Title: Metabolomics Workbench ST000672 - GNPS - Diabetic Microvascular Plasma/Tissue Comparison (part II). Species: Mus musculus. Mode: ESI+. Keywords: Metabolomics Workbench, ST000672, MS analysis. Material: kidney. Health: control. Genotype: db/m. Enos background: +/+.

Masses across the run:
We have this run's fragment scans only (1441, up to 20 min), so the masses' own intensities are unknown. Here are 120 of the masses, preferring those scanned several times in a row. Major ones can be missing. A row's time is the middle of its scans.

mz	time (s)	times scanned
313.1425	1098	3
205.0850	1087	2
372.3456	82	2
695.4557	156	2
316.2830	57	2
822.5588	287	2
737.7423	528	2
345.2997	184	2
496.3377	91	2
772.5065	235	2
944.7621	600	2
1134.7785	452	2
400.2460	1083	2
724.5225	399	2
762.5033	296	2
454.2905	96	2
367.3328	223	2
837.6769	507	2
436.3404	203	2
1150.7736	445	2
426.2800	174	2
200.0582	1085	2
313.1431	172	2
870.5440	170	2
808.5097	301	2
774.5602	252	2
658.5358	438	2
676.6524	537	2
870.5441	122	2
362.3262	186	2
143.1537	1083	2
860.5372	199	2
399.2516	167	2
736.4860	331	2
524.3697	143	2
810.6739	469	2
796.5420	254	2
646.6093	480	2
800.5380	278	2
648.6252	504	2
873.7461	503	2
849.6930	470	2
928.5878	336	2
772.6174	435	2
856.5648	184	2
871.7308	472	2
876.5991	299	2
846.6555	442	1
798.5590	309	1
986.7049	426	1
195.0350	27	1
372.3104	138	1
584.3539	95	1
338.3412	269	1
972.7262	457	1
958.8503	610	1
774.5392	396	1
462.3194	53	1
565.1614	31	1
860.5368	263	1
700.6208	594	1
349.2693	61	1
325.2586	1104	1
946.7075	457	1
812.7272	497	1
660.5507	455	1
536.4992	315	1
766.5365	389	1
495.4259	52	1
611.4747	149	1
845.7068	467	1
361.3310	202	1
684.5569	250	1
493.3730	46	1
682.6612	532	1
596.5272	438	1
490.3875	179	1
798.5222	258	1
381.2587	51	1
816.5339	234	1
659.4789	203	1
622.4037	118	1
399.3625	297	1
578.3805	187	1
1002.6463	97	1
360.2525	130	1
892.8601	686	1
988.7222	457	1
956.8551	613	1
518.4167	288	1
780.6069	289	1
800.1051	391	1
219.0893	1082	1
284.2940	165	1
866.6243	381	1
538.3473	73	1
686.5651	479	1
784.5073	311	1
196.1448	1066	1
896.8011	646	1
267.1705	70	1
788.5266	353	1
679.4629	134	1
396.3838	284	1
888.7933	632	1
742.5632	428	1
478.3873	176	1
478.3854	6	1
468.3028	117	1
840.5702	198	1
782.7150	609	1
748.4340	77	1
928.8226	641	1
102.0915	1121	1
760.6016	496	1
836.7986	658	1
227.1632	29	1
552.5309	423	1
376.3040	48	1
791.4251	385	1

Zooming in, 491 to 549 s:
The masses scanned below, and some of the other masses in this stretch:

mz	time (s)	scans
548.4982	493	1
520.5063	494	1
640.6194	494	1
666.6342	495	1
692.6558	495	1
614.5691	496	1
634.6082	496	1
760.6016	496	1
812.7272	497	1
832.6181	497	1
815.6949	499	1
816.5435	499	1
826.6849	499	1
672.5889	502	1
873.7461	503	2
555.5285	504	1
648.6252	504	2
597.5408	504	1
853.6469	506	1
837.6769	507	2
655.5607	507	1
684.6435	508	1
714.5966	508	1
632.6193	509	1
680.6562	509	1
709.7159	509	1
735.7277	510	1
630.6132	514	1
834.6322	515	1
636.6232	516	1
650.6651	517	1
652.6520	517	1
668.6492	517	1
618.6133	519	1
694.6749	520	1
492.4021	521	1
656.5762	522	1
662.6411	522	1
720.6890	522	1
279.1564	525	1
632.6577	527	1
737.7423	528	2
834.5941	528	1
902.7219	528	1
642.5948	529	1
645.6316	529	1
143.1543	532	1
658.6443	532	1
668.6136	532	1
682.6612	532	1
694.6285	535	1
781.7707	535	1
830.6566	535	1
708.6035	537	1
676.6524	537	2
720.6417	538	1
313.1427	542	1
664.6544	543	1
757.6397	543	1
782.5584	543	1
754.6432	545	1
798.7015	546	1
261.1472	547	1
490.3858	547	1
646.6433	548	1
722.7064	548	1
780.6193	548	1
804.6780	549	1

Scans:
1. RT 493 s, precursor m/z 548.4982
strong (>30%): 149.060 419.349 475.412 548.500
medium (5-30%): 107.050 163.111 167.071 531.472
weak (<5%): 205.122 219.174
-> The ion is C35H66NO3+. Class: Fatty Acyls.
Peak formulas, by exact mass: 107.050 C7H7O+; 149.060 C9H9O2+; 163.111 C11H15O+; 167.071 C9H11O3+; 419.349 C27H47O3+; 475.412 C31H55O3+; 531.472 C35H63O3+; 548.500 precursor

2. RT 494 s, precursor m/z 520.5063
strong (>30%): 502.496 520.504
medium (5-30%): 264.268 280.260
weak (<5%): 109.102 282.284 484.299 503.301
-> Level 3: Cer 18:1;O2/16:0 | C34H67NO3 | [M+H-H2O]+.
Peak formulas, by exact mass: 264.268 C18H34N+; 502.496 C34H64NO+; 520.504 precursor

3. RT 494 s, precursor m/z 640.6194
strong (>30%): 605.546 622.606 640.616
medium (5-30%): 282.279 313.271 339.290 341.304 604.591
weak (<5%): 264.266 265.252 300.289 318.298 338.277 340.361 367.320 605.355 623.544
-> The ion is C40H82NO4+.

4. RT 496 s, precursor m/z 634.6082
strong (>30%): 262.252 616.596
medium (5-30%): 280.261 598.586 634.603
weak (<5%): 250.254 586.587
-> C41H80NO3+; most likely C41H79NO3 as [M+H]+. No structure assigned.
Peak formulas, by exact mass: 250.254 C17H32N+; 262.252 C18H32N+; 280.261 C18H34NO+; 598.586 C41H76NO+; 616.596 C41H78NO2+

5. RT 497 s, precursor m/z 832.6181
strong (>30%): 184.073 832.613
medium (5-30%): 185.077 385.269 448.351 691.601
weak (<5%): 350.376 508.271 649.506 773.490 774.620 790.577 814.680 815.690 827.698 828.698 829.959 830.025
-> The ion is C49H87NO7P+. Class: Glycerophospholipids.
Peak formulas, by exact mass: 385.269 C18H42O6P+; 448.351 C24H51NO4P+; 691.601 C47H79O3+; 790.577 C46H81NO7P+; 832.613 precursor

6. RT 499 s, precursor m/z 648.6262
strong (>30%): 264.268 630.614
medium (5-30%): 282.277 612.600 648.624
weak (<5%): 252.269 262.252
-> Lipid: Cer 18:1;O2/24:1 (C42H81NO3, [M+H]+).
Peak formulas, by exact mass: 264.268 C18H34N+; 282.277 C18H36NO+; 630.614 C42H80NO2+; 648.624 precursor

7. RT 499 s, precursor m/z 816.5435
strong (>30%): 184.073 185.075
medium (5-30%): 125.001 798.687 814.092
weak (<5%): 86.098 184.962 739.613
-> Formula only (level 4): ion C47H79NO8P+; adduct uncertain.
Peak formulas, by exact mass: 125.001 C2H6O4P+

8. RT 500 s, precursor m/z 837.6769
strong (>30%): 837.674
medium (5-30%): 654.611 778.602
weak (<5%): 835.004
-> [M+Na]+ of SM 42:1;O2, C47H95N2O6P.
Peak formulas, by exact mass: 778.602 C44H86NNaO6P+; 837.674 precursor

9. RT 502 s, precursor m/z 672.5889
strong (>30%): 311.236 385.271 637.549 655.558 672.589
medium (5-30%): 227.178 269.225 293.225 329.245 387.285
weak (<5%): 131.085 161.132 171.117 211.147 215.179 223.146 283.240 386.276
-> The ion is C43H78NO4+.

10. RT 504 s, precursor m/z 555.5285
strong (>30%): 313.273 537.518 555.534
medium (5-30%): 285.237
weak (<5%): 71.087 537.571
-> Best ion formula, uncertain: C35H71O4+. This ion alone may not settle the call.

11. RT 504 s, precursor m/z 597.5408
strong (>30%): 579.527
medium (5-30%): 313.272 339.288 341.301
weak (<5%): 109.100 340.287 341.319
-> The ion is C37H73O5+. This ion alone may not settle the call.

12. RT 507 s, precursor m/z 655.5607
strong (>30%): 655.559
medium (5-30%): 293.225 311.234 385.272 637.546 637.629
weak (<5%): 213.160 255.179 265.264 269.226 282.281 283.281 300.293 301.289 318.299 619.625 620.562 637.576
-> Best ion formula, uncertain: C43H75O4+.

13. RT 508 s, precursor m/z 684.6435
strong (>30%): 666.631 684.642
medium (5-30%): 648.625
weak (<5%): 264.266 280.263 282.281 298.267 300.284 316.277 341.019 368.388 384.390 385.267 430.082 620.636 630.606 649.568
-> Best ion formula, uncertain: C42H86NO5+. This scan alone may not settle the call.

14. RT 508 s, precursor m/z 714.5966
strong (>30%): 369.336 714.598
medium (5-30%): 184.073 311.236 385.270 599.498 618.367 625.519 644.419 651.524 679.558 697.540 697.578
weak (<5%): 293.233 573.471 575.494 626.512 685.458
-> The ion is C45H80NO5+. Class: Glycerolipids.
Peak formulas, by exact mass: 293.233 C15H33O5+; 311.236 C22H31O+; 369.336 C23H45O3+; 385.270 C25H37O3+; 599.498 C39H67O4+; 625.519 C41H69O4+; 626.512 C40H68NO4+; 697.578 C45H77O5+; 714.598 precursor

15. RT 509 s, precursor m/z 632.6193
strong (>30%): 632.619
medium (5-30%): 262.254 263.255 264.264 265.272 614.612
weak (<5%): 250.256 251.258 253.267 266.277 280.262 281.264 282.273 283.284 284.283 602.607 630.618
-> Best ion formula, uncertain: C42H80NO2+. The selected precursor is its M+2 isotope peak.

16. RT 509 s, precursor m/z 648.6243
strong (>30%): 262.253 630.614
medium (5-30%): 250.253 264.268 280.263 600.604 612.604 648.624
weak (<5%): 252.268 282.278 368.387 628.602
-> The ion is C42H82NO3+. Class: Sphingolipids.
Peak formulas, by exact mass: 250.253 C17H32N+; 262.253 C18H32N+; 264.268 C18H34N+; 280.263 C18H34NO+; 282.278 C18H36NO+; 600.604 C41H78NO+; 612.604 C42H78NO+; 630.614 C42H80NO2+; 648.624 precursor

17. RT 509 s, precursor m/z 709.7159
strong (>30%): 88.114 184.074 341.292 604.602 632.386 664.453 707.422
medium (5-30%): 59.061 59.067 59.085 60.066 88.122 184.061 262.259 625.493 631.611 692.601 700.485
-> Small ions: 59.085 C4H11+, 59.061 C2H7N2+.

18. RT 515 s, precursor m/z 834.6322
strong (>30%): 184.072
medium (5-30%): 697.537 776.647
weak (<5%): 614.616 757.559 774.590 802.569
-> Best ion formula, uncertain: C49H89NO7P+.

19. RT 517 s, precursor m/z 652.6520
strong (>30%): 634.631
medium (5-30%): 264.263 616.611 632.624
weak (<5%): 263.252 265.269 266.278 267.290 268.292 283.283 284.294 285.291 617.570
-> Ranked ion formulas (unconfirmed): C42H86NO3+, score 0.34.

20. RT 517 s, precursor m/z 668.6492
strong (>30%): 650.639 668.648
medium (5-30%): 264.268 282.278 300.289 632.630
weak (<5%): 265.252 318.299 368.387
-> Tentatively the lipid Cer 42:0;O3 (C42H85NO4, [M+H]+).
Peak formulas, by exact mass: 264.268 C18H34N+; 282.278 C18H36NO+; 300.289 C18H38NO2+; 318.299 C18H40NO3+; 368.387 C24H50NO+; 632.630 C42H82NO2+; 650.639 C42H84NO3+; 668.648 precursor

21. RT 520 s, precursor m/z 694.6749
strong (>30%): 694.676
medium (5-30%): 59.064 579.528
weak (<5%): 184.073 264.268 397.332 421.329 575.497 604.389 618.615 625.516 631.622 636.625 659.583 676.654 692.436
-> Reads as inorganic or metal-containing ion.

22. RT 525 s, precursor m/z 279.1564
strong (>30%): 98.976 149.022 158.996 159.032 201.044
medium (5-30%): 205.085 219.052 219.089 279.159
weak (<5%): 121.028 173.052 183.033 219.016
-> Probably not a sample metabolite as such: calcium adduct ion, CaC10H27N2O4+.

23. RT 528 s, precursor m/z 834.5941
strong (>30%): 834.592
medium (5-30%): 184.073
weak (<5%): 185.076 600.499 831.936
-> C48H85NO8P+; most likely C48H84NO8P as [M+H]+. No structure assigned. Class: Glycerophospholipids.
Peak formulas, by exact mass: 600.499 C38H66NO4+; 834.592 precursor

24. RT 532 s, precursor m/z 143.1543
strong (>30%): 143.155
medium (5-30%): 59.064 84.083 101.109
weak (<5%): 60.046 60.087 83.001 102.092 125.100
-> Neutral losses: C3H6 to 101.109. Small ions: 101.109 C5H13N2+.

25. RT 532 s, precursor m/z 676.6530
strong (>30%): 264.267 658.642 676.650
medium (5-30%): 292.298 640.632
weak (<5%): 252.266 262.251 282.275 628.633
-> The ion is C44H86NO3+. This scan alone may not settle the call.

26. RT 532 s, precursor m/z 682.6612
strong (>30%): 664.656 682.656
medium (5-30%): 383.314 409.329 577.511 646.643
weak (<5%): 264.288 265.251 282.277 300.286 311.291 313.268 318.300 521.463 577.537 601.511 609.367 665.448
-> Neutral losses: H2O to 664.656, 2 H2O to 646.643.

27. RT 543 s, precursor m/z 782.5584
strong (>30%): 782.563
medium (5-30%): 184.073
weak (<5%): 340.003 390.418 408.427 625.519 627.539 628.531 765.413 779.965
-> C44H81NO8P+; most likely C44H80NO8P as [M+H]+. No structure assigned.

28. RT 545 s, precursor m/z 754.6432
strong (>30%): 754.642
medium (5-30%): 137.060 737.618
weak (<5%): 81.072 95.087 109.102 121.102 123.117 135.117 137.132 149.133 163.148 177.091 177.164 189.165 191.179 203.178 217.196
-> C52H84NO2+; most likely C52H80O2 as [M+NH4]+. No structure assigned. Class: Prenol lipids.
Possible structures for C52H80O2 [M+NH4]+ (probability): 2-methoxy-6-(all-trans-nonaprenyl)phenol, COc1cccc(CC=C(C)CCC=C(C)CCC=C(C)CCC=C(C)CCC=C(C)CCC=C(C)CCC=C(C)CCC=C(C)CCC=C(C)C)c1O 0.29; 2-methyl-6-all-trans-nonaprenyl-1,4-benzoquinone, CC(C)=CCCC(C)=CCCC(C)=CCCC(C)=CCCC(C)=CCCC(C)=CCCC(C)=CCCC(C)=CCCC(C)=CCc1cc(O)cc(C)c1O 0.15; other 0.56
Peak formulas, by exact mass: 109.102 C8H13+; 121.102 C9H13+; 123.117 C9H15+; 135.117 C10H15+; 137.060 C8H9O2+; 137.132 C10H17+; 149.133 C11H17+; 163.148 C12H19+; 177.091 C11H13O2+; 177.164 C13H21+; 189.165 C14H21+; 191.179 C14H23+; 203.178 C15H23+; 217.196 C16H25+; 737.618 C52H81O2+; 754.642 precursor

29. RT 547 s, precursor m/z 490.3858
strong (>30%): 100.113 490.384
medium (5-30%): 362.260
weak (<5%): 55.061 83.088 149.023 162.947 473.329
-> C30H52NO4+; most likely C30H51NO4 as [M+H]+. No structure assigned.
Peak formulas, by exact mass: 100.113 C6H14N+; 149.023 C8H5O3+; 490.384 precursor

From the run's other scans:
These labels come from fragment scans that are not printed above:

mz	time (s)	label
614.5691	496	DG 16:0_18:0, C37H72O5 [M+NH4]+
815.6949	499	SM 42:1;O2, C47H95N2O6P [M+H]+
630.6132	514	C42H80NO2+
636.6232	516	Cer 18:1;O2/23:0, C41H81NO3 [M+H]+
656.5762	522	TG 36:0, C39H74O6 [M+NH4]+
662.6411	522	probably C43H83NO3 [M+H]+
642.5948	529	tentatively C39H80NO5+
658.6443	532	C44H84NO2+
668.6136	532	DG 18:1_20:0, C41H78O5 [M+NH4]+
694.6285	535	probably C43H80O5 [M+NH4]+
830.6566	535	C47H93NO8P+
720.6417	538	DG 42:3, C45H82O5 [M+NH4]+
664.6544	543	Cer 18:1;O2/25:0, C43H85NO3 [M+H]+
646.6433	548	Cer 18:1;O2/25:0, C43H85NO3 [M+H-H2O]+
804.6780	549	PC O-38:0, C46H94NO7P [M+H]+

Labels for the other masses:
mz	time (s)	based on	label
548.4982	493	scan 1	C35H66NO3+
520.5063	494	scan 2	Cer 18:1;O2/16:0, C34H67NO3 [M+H-H2O]+
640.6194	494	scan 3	probably C40H82NO4+
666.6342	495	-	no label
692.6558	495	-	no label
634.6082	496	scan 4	probably C41H79NO3 [M+H]+
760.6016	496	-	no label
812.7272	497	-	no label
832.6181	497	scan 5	C49H87NO7P+
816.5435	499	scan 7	C47H79NO8P+
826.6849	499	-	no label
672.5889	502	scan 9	probably C43H78NO4+
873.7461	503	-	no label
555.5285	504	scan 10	tentatively C35H71O4+
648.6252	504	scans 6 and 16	Cer 18:1;O2/24:1, C42H81NO3 [M+H]+
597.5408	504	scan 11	probably C37H73O5+
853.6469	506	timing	probably [M+K]+ of the molecule that gives 837.6769 (SM 42:1;O2)
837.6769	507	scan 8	SM 42:1;O2, C47H95N2O6P [M+Na]+
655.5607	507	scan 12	tentatively C43H75O4+
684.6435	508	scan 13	tentatively C42H86NO5+
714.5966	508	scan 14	C45H80NO5+
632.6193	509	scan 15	perhaps an isotope peak of C42H80NO2+
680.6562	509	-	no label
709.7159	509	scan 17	no label
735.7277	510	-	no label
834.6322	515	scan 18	tentatively C49H89NO7P+
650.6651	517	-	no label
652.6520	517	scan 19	no label
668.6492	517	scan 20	tentatively Cer 42:0;O3, C42H85NO4 [M+H]+
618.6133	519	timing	probably [M+H-H2O]+ of the molecule that gives 636.6232 (Cer 18:1;O2/23:0)
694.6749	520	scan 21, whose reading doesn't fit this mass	no label
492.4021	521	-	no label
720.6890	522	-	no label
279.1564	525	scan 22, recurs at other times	probably a calcium adduct ion (perhaps background, or a peak's tail)
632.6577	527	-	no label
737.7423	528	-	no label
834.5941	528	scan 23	probably C48H84NO8P [M+H]+
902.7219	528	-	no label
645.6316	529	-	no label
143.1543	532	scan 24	no label
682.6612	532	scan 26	no label
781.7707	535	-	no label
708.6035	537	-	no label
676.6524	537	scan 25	probably C44H86NO3+
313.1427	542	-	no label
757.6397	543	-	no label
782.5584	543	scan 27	probably C44H80NO8P [M+H]+
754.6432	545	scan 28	probably C52H80O2 [M+NH4]+
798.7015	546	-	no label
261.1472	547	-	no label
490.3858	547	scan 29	probably C30H51NO4 [M+H]+
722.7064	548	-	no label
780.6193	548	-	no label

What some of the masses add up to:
- At 507 s, 2 masses probably come from one molecule, SM 42:1;O2 (C47H95N2O6P): 837.6769 [M+Na]+ and 853.6469 [M+K]+.
- At 516 s, 2 masses probably come from one molecule, Cer 18:1;O2/23:0 (C41H81NO3): 636.6232 [M+H]+ and 618.6133 [M+H-H2O]+.